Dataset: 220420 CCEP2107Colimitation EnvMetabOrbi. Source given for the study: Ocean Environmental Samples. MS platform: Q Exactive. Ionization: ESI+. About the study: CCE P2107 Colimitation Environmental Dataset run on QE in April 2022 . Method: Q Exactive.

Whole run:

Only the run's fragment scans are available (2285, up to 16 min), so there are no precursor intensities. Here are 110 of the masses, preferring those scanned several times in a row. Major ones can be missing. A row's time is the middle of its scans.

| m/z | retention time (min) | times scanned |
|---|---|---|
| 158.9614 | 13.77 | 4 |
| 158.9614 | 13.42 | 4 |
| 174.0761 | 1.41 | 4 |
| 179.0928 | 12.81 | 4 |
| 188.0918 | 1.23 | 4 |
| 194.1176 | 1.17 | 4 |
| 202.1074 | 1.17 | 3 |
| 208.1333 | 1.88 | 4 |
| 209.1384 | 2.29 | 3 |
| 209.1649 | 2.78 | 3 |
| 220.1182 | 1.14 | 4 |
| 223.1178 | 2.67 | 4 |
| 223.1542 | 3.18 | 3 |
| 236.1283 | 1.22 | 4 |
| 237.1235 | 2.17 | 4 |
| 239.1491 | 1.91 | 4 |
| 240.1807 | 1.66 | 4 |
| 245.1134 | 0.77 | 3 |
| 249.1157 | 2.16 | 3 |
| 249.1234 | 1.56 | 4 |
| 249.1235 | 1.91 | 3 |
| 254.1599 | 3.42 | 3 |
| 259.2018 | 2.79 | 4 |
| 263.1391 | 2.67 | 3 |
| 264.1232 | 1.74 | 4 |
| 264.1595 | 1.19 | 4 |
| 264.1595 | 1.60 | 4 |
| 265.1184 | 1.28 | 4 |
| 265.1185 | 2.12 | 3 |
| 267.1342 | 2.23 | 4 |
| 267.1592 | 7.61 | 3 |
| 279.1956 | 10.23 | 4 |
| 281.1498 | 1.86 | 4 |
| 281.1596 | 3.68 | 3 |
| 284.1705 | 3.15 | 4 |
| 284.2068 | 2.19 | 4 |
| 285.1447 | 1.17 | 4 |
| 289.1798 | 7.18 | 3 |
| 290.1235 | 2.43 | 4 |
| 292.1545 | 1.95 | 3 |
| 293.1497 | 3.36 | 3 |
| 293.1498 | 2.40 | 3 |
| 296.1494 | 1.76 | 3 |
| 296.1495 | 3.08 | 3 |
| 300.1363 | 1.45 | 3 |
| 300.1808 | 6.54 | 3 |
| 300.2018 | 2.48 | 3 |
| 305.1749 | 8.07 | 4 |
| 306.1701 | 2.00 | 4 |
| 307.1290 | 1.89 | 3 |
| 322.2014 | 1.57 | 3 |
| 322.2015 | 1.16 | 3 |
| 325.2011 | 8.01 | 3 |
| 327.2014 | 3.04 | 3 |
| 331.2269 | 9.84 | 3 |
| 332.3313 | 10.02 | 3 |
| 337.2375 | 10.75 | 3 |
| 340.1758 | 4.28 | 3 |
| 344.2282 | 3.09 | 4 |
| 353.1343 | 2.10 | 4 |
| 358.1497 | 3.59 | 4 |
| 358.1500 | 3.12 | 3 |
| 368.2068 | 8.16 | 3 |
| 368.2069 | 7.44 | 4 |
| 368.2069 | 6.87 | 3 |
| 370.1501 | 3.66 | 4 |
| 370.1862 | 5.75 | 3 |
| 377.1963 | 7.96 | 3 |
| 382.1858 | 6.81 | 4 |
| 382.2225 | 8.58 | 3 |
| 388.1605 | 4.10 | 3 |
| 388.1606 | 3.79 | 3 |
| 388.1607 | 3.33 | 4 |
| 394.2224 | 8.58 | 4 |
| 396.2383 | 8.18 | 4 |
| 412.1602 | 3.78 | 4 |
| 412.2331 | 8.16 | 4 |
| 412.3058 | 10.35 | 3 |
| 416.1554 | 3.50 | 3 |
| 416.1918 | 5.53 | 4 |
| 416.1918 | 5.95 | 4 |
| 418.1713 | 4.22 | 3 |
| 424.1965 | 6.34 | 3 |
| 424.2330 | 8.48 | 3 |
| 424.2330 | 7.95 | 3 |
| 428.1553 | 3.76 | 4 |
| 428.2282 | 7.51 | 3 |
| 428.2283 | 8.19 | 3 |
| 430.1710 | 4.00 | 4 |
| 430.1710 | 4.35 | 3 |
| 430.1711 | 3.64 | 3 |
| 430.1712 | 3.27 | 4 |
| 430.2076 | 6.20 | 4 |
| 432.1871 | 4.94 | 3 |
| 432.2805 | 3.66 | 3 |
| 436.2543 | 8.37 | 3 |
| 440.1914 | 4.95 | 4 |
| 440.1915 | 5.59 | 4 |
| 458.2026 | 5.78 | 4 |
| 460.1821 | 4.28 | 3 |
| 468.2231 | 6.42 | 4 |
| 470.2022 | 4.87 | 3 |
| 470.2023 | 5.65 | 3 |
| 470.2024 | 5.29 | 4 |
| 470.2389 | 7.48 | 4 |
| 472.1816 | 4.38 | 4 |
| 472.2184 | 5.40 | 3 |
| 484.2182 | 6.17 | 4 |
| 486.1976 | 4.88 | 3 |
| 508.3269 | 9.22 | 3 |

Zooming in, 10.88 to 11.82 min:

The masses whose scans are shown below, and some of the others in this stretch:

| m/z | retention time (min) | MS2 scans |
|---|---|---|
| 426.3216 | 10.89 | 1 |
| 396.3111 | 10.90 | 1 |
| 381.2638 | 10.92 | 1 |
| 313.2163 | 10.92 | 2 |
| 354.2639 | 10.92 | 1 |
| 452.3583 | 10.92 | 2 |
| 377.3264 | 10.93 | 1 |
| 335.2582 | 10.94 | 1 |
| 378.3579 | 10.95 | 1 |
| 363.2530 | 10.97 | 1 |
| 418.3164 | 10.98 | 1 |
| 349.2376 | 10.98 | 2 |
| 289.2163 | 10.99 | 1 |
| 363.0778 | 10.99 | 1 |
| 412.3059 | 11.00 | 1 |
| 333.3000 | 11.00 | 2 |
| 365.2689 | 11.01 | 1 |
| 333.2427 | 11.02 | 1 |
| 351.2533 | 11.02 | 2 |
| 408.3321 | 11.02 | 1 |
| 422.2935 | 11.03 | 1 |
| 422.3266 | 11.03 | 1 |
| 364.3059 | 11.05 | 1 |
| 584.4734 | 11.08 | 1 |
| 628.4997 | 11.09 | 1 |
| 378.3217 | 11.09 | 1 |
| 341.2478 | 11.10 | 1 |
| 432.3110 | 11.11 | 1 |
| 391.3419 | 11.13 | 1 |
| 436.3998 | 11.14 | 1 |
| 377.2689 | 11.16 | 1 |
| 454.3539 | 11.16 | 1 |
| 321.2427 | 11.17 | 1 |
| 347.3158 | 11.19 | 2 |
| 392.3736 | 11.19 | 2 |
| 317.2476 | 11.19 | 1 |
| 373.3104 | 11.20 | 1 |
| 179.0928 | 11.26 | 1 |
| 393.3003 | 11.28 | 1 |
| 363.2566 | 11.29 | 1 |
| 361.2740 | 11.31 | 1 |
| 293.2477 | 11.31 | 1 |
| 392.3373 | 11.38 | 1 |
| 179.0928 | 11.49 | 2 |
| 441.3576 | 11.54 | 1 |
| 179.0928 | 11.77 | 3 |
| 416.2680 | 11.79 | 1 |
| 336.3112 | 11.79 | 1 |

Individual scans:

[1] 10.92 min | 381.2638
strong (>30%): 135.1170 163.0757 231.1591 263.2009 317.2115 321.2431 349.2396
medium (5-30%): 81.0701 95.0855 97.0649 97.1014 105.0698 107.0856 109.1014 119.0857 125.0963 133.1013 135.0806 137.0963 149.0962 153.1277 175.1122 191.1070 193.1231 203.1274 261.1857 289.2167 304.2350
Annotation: C22H37O5+; most likely C22H36O5 as [M+H]+. No structure assigned. Confidence 0.88.
Peak formulas, by exact mass:
- 81.0701 C6H9+
- 95.0855 C7H11+
- 97.0649 C6H9O+
- 97.1014 C7H13+
- 105.0698 C8H9+
- 107.0856 C8H11+
- 109.1014 C8H13+
- 119.0857 C9H11+
- 125.0963 C8H13O+
- 133.1013 C10H13+
- 135.0806 C9H11O+
- 135.1170 C10H15+
- 137.0963 C9H13O+
- 149.0962 C10H13O+
- 153.1277 C10H17O+
- 163.0757 C10H11O2+
- 175.1122 C12H15O+
- 191.1070 C12H15O2+
- 193.1231 C12H17O2+
- 203.1274 C10H19O4+
- 231.1591 C12H23O4+
- 261.1857 C17H25O2+
- 263.2009 C17H27O2+
- 289.2167 C19H29O2+
- 317.2115 C20H29O3+
- 321.2431 C20H33O3+

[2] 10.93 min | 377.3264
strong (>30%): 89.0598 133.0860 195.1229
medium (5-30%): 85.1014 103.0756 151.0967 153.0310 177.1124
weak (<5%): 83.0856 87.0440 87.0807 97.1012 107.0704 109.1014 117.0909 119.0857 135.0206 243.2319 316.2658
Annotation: [M+H]+ of C21H44O5; a weak lead is 2-[2-[2-(2-tridecoxyethoxy)ethoxy]ethoxy]ethanol, CCCCCCCCCCCCCOCCOCCOCCOCCO or something close to it. Confidence 0.61. Likely class: Organooxygen compounds.
Peak formulas, by exact mass:
- 85.1014 C6H13+
- 103.0756 C5H11O2+
- 107.0704 C4H11O3+
- 151.0967 C6H15O4+
- 195.1229 C8H19O5+

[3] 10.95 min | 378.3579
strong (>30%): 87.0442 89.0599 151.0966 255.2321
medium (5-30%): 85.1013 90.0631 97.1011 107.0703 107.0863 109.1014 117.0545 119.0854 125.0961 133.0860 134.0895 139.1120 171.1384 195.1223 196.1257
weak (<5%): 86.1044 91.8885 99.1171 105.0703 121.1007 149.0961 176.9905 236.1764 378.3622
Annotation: C21H48NO4+; most likely C21H44O4 as [M+NH4]+. No structure assigned. Confidence 0.89. Likely class: Organooxygen compounds.
Candidates for C21H44O4 [M+NH4]+, with the chance of each:
- 2-[2-(2-pentadecoxyethoxy)ethoxy]ethanol, CCCCCCCCCCCCCCCOCCOCCOCCO: 51%
- not listed: 49%
Peak formulas, by exact mass:
- 85.1013 C6H13+
- 87.0442 C4H7O2+
- 97.1011 C7H13+
- 107.0703 C4H11O3+
- 107.0863 C8H11+
- 109.1014 C8H13+
- 117.0545 C5H9O3+
- 119.0854 C9H11+
- 121.1007 C9H13+
- 125.0961 C8H13O+
- 139.1120 C9H15O+
- 151.0966 C6H15O4+
- 171.1384 C10H19O2+
- 378.3622 precursor

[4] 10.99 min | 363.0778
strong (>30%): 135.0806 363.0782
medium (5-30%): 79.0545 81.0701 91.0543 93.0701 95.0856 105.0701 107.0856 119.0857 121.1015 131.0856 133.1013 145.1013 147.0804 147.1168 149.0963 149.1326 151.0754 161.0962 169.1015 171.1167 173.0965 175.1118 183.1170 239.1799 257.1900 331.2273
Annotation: Fragments with one fitting formula: 151.0754 C9H11O2+, 149.1326 C11H17+, 149.0963 C10H13O+, 147.1168 C11H15+, 145.1013 C11H13+, 135.0806 C9H11O+, 133.1013 C10H13+, 131.0856 C10H11+, 121.1015 C9H13+, 119.0857 C9H11+, 107.0856 C8H11+, 105.0701 C8H9+, 95.0856 C7H11+, 93.0701 C7H9+, 91.0543 C7H7+, 81.0701 C6H9+, 79.0545 C6H7+.

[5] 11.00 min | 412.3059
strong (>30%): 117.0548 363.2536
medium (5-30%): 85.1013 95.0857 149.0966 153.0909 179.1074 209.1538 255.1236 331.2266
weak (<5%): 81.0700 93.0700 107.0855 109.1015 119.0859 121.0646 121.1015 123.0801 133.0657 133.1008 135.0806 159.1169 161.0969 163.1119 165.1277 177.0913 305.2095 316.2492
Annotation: C23H42NO5+; most likely C23H38O5 as [M+NH4]+. No structure assigned. Confidence 0.84.
Peak formulas, by exact mass:
- 85.1013 C6H13+
- 93.0700 C7H9+
- 95.0857 C7H11+
- 107.0855 C8H11+
- 109.1015 C8H13+
- 117.0548 C5H9O3+
- 119.0859 C9H11+
- 133.1008 C10H13+
- 135.0806 C9H11O+
- 149.0966 C10H13O+
- 153.0909 C9H13O2+
- 159.1169 C12H15+
- 163.1119 C11H15O+
- 165.1277 C11H17O+
- 179.1074 C11H15O2+
- 209.1538 C13H21O2+
- 255.1236 C13H19O5+
- 331.2266 C21H31O3+
- 363.2536 C22H35O4+

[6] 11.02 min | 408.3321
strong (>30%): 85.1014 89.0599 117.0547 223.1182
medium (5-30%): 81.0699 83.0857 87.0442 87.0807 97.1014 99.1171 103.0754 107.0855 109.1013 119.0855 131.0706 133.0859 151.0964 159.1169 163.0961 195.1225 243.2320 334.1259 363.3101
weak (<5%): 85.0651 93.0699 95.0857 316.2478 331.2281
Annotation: [M+NH4]+ of C21H42O6; a weak lead is methyl 2-[2-[2-(2-dodecoxyethoxy)ethoxy]ethoxy]acetate, CCCCCCCCCCCCOCCOCCOCCOCC(=O)OC or something close to it. Confidence 0.65. Likely class: Carboxylic acids and derivatives.
Peak formulas, by exact mass:
- 81.0699 C6H9+
- 83.0857 C6H11+
- 85.0651 C5H9O+
- 85.1014 C6H13+
- 87.0442 C4H7O2+
- 87.0807 C5H11O+
- 93.0699 C7H9+
- 95.0857 C7H11+
- 97.1014 C7H13+
- 99.1171 C7H15+
- 103.0754 C5H11O2+
- 107.0855 C8H11+
- 109.1013 C8H13+
- 117.0547 C5H9O3+
- 119.0855 C9H11+
- 131.0706 C6H11O3+
- 151.0964 C6H15O4+
- 159.1169 C12H15+
- 163.0961 C7H15O4+
- 195.1225 C8H19O5+
- 223.1182 C9H19O6+
- 243.2320 C15H31O2+
- 363.3101 C20H43O5+

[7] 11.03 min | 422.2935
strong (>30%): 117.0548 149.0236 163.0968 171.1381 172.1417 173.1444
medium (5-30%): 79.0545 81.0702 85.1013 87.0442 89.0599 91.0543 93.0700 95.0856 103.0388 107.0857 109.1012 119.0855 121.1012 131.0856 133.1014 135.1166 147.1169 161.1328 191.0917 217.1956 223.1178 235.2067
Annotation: C21H44NO5S+; most likely C21H40O5S as [M+NH4]+. No structure assigned. This scan alone may not settle the call. Confidence 0.79.
Peak formulas, by exact mass:
- 79.0545 C6H7+
- 81.0702 C6H9+
- 85.1013 C6H13+
- 87.0442 C4H7O2+
- 91.0543 C7H7+
- 93.0700 C7H9+
- 95.0856 C7H11+
- 103.0388 C4H7O3+
- 107.0857 C8H11+
- 109.1012 C8H13+
- 117.0548 C5H9O3+
- 119.0855 C9H11+
- 121.1012 C9H13+
- 131.0856 C10H11+
- 133.1014 C10H13+
- 135.1166 C10H15+
- 147.1169 C11H15+
- 161.1328 C12H17+
- 163.0968 C7H15O4+
- 171.1381 C10H19O2+
- 191.0917 C8H15O5+
- 217.1956 C16H25+

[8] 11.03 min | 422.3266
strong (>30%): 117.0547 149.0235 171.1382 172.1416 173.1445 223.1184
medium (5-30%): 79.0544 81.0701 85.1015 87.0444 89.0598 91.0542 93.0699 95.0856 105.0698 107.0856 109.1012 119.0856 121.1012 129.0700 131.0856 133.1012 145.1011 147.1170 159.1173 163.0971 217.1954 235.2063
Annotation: C25H44NO4+; most likely C25H40O4 as [M+NH4]+. No structure assigned. This scan alone may not settle the call. Confidence 0.80.
Peak formulas, by exact mass:
- 79.0544 C6H7+
- 81.0701 C6H9+
- 85.1015 C6H13+
- 87.0444 C4H7O2+
- 91.0542 C7H7+
- 93.0699 C7H9+
- 95.0856 C7H11+
- 105.0698 C8H9+
- 107.0856 C8H11+
- 109.1012 C8H13+
- 117.0547 C5H9O3+
- 119.0856 C9H11+
- 121.1012 C9H13+
- 129.0700 C10H9+
- 131.0856 C10H11+
- 133.1012 C10H13+
- 145.1011 C11H13+
- 147.1170 C11H15+
- 149.0235 C8H5O3+
- 159.1173 C12H15+
- 163.0971 C7H15O4+
- 171.1382 C10H19O2+
- 217.1954 C16H25+
- 235.2063 C16H27O+

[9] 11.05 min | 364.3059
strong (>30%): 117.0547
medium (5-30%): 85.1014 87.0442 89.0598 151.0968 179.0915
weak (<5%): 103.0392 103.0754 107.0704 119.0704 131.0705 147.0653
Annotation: [M+NH4]+ of C19H38O5; a weak lead is methyl 2-[2-(2-dodecoxyethoxy)ethoxy]acetate, CCCCCCCCCCCCOCCOCCOCC(=O)OC or something close to it. Confidence 0.55.
Peak formulas, by exact mass:
- 85.1014 C6H13+
- 87.0442 C4H7O2+
- 103.0392 C4H7O3+
- 117.0547 C5H9O3+
- 151.0968 C6H15O4+
- 179.0915 C7H15O5+

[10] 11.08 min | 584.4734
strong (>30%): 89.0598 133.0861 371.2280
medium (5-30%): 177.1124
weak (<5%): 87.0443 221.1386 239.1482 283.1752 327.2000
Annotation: [M+NH4]+ of C30H62O9; a weak lead is CCCCCCCCCCCCCCOCCOCCOCCOCCOCCOCCOCCOCCO or something close to it. Confidence 0.60. Likely class: Organooxygen compounds.
Peak formulas, by exact mass:
- 89.0598 C4H9O2+
- 133.0861 C6H13O3+
- 177.1124 C8H17O4+
- 371.2280 C16H35O9+

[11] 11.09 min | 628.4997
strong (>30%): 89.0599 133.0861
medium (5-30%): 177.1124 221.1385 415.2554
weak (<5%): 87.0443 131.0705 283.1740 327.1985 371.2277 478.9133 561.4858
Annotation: [M+NH4]+ of C32H66O10; a weak lead is CCCCCCCCCCCCCCOCCOCCOCCOCCOCCOCCOCCOCCOCCO or something close to it. Confidence 0.65.
Peak formulas, by exact mass:
- 87.0443 C4H7O2+
- 89.0599 C4H9O2+
- 133.0861 C6H13O3+
- 177.1124 C8H17O4+
- 221.1385 C10H21O5+

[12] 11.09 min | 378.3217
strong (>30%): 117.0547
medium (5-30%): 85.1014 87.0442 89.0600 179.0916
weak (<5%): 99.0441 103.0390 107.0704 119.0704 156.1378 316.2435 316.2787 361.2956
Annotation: [M+NH4]+ of C20H40O5; a weak lead is methyl 2-[2-(2-tridecoxyethoxy)ethoxy]acetate, CCCCCCCCCCCCCOCCOCCOCC(=O)OC or something close to it. Confidence 0.54.
Peak formulas, by exact mass:
- 85.1014 C6H13+
- 87.0442 C4H7O2+
- 107.0704 C4H11O3+
- 117.0547 C5H9O3+
- 119.0704 C5H11O3+
- 179.0916 C7H15O5+

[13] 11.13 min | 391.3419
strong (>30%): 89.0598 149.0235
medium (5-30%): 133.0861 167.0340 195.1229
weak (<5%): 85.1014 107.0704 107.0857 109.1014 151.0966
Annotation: Composition C22H47O5+; not identified further.

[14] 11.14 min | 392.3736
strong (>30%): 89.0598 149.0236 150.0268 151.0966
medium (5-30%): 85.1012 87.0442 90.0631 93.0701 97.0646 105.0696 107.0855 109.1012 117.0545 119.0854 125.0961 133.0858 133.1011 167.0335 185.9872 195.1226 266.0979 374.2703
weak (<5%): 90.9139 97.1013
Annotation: [M+NH4]+ of C22H46O4; probably 2-[2-(2-hexadecoxyethoxy)ethoxy]ethanol, CCCCCCCCCCCCCCCCOCCOCCOCCO or a near isomer. Confidence 0.70.
Peak formulas, by exact mass:
- 85.1012 C6H13+
- 87.0442 C4H7O2+
- 93.0701 C7H9+
- 97.0646 C6H9O+
- 97.1013 C7H13+
- 105.0696 C8H9+
- 107.0855 C8H11+
- 109.1012 C8H13+
- 117.0545 C5H9O3+
- 119.0854 C9H11+
- 125.0961 C8H13O+
- 133.1011 C10H13+
- 151.0966 C6H15O4+

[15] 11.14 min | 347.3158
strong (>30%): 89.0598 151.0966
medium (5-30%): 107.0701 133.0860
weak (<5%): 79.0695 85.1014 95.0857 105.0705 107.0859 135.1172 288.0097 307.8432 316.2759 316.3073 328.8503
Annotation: [M+H]+ of C20H42O4; probably 2-[2-(2-tetradecoxyethoxy)ethoxy]ethanol, CCCCCCCCCCCCCCOCCOCCOCCO or a near isomer. Confidence 0.71.
Peak formulas, by exact mass:
- 85.1014 C6H13+
- 107.0701 C4H11O3+
- 151.0966 C6H15O4+

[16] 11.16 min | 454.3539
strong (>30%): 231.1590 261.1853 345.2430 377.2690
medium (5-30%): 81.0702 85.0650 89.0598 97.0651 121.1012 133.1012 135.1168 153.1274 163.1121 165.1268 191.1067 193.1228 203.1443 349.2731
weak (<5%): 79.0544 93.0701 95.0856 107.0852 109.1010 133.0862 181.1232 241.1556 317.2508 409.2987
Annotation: Formula candidates: C26H48NO5+, score 0.19. Fragments with one fitting formula: 163.1121 C11H15O+, 153.1274 C10H17O+, 135.1168 C10H15+, 133.1012 C10H13+, 121.1012 C9H13+, 97.0651 C6H9O+, 89.0598 C4H9O2+, 85.0650 C5H9O+, 81.0702 C6H9+.

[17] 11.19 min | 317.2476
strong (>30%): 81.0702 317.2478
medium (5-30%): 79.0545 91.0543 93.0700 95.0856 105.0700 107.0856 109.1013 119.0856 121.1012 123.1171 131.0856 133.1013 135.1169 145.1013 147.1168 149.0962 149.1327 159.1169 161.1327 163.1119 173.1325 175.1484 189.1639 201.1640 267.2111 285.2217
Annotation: A weak lead: FA 20:5 methyl ester, C21H32O2, [M+H]+. Confidence 0.58.
Peak formulas, by exact mass:
- 79.0545 C6H7+
- 81.0702 C6H9+
- 91.0543 C7H7+
- 93.0700 C7H9+
- 95.0856 C7H11+
- 105.0700 C8H9+
- 107.0856 C8H11+
- 109.1013 C8H13+
- 119.0856 C9H11+
- 121.1012 C9H13+
- 123.1171 C9H15+
- 131.0856 C10H11+
- 133.1013 C10H13+
- 135.1169 C10H15+
- 145.1013 C11H13+
- 147.1168 C11H15+
- 149.0962 C10H13O+
- 149.1327 C11H17+
- 159.1169 C12H15+
- 161.1327 C12H17+
- 163.1119 C11H15O+
- 173.1325 C13H17+
- 175.1484 C13H19+
- 189.1639 C14H21+
- 201.1640 C15H21+
- 267.2111 C20H27+
- 285.2217 C20H29O+
- 317.2478 precursor

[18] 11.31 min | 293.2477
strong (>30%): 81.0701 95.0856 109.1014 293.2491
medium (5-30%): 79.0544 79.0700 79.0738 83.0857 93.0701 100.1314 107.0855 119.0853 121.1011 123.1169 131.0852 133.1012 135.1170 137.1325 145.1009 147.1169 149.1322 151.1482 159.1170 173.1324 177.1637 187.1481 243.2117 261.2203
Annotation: A weak lead: FA 18:3 methyl ester, C19H32O2, [M+H]+. Confidence 0.53.
Peak formulas, by exact mass:
- 79.0544 C6H7+
- 81.0701 C6H9+
- 83.0857 C6H11+
- 93.0701 C7H9+
- 95.0856 C7H11+
- 107.0855 C8H11+
- 109.1014 C8H13+
- 119.0853 C9H11+
- 121.1011 C9H13+
- 123.1169 C9H15+
- 131.0852 C10H11+
- 133.1012 C10H13+
- 135.1170 C10H15+
- 137.1325 C10H17+
- 145.1009 C11H13+
- 147.1169 C11H15+
- 149.1322 C11H17+
- 151.1482 C11H19+
- 159.1170 C12H15+
- 177.1637 C13H21+
- 243.2117 C18H27+
- 293.2491 precursor

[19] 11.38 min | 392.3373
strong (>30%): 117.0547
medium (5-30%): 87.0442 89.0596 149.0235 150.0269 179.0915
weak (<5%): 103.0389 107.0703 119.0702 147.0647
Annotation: C21H46NO5+; most likely C21H42O5 as [M+NH4]+. No structure assigned. Confidence 0.85.
Candidates for C21H42O5 [M+NH4]+, with the chance of each:
- CCCCCCCCCCCCCCOCCOCCOCC(=O)OC (in silico): 17%
- not listed: 83%
Peak formulas, by exact mass:
- 87.0442 C4H7O2+
- 107.0703 C4H11O3+
- 117.0547 C5H9O3+
- 119.0702 C5H11O3+
- 179.0915 C7H15O5+

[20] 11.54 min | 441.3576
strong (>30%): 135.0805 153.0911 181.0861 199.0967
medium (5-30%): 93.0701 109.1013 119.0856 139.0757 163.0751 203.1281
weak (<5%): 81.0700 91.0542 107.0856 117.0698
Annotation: C26H49O5+; most likely C26H48O5 as [M+H]+. No structure assigned. Confidence 0.88.
Peak formulas, by exact mass:
- 93.0701 C7H9+
- 109.1013 C8H13+
- 119.0856 C9H11+
- 135.0805 C9H11O+
- 139.0757 C8H11O2+
- 153.0911 C9H13O2+
- 163.0751 C10H11O2+
- 181.0861 C10H13O3+
- 199.0967 C10H15O4+
- 203.1281 C10H19O4+

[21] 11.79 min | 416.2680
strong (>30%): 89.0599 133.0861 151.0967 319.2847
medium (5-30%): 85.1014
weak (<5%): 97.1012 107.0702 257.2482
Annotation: [M+NH4]+ of C18H38O7S; probably 2-[2-(2-dodecoxyethoxy)ethoxy]ethyl hydrogen sulfate, CCCCCCCCCCCCOCCOCCOCCOS(=O)(=O)O or a near isomer. Confidence 0.70. Likely class: Organic sulfuric acids and derivatives.
Peak formulas, by exact mass:
- 85.1014 C6H13+
- 89.0599 C4H9O2+
- 133.0861 C6H13O3+
- 151.0967 C6H15O4+
- 257.2482 C16H33O2+
- 319.2847 C18H39O4+

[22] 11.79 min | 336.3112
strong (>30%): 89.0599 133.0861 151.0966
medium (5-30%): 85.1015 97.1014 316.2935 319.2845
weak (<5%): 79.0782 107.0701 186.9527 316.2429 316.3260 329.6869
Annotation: [M+NH4]+ of C18H38O4; probably Triethylene Glycol Monododecyl Ether, CCCCCCCCCCCCOCCOCCOCCO or a near isomer. Confidence 0.72. Likely class: Organooxygen compounds.
Peak formulas, by exact mass:
- 85.1015 C6H13+
- 97.1014 C7H13+
- 107.0701 C4H11O3+
- 151.0966 C6H15O4+
- 319.2845 C18H39O4+

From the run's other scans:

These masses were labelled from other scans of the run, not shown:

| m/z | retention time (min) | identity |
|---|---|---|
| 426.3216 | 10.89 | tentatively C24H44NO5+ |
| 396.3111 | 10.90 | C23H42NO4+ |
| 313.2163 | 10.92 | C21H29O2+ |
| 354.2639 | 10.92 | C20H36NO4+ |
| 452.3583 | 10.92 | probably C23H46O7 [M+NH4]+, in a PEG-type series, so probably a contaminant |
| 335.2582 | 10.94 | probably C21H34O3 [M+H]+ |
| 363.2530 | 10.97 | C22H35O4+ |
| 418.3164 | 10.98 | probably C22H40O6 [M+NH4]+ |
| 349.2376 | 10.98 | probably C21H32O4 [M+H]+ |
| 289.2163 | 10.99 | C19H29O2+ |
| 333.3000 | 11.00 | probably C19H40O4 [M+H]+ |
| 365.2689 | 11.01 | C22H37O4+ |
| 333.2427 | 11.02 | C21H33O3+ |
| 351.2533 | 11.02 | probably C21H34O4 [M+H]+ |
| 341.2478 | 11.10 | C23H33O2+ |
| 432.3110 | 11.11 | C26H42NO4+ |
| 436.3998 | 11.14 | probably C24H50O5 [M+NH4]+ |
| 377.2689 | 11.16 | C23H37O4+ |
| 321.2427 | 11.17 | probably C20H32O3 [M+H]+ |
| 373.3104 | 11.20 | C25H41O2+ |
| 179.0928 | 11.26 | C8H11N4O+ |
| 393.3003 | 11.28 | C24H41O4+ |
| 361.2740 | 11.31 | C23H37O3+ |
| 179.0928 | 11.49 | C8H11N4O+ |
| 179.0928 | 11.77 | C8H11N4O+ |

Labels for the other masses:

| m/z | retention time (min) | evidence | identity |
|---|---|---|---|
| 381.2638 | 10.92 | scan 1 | probably C22H36O5 [M+H]+ |
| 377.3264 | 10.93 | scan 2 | tentatively 2-[2-[2-(2-tridecoxyethoxy)ethoxy]ethoxy]ethanol or an isomer, C21H44O5 [M+H]+, usually a lab contaminant |
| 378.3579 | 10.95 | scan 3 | probably C21H44O4 [M+NH4]+ |
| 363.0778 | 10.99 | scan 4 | unknown |
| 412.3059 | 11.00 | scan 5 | probably C23H38O5 [M+NH4]+ |
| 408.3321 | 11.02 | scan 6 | tentatively methyl 2-[2-[2-(2-dodecoxyethoxy)ethoxy]ethoxy]acetate or an isomer, C21H42O6 [M+NH4]+, usually a lab contaminant |
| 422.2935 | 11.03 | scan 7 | probably C21H40O5S [M+NH4]+ |
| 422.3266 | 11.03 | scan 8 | probably C25H40O4 [M+NH4]+ |
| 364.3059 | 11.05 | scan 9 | tentatively methyl 2-[2-(2-dodecoxyethoxy)ethoxy]acetate or an isomer, C19H38O5 [M+NH4]+, usually a lab contaminant |
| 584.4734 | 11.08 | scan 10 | tentatively CCCCCCCCCCCCCCOCCOCCOCCOCCOCCOCCOCCOCCO or an isomer, C30H62O9 [M+NH4]+, usually a lab contaminant |
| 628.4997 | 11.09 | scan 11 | tentatively CCCCCCCCCCCCCCOCCOCCOCCOCCOCCOCCOCCOCCOCCO or an isomer, C32H66O10 [M+NH4]+, usually a lab contaminant |
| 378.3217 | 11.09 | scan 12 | tentatively methyl 2-[2-(2-tridecoxyethoxy)ethoxy]acetate or an isomer, C20H40O5 [M+NH4]+, usually a lab contaminant |
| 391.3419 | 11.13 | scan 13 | probably C22H47O5+ |
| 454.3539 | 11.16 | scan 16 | unknown |
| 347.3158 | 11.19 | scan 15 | likely 2-[2-(2-tetradecoxyethoxy)ethoxy]ethanol or an isomer, C20H42O4 [M+H]+, usually a lab contaminant |
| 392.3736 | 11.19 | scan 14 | likely 2-[2-(2-hexadecoxyethoxy)ethoxy]ethanol or an isomer, C22H46O4 [M+NH4]+, usually a lab contaminant |
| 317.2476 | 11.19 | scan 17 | tentatively FA 20:5 methyl ester, C21H32O2 [M+H]+ |
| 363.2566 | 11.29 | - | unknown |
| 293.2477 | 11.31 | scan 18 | tentatively FA 18:3 methyl ester, C19H32O2 [M+H]+ |
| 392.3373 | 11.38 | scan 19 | probably C21H42O5 [M+NH4]+ |
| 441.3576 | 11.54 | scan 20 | probably C26H48O5 [M+H]+ |
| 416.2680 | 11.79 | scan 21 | likely 2-[2-(2-dodecoxyethoxy)ethoxy]ethyl hydrogen sulfate or an isomer, C18H38O7S [M+NH4]+, usually a lab contaminant |
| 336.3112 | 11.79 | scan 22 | likely Triethylene Glycol Monododecyl Ether or an isomer, C18H38O4 [M+NH4]+, usually a lab contaminant |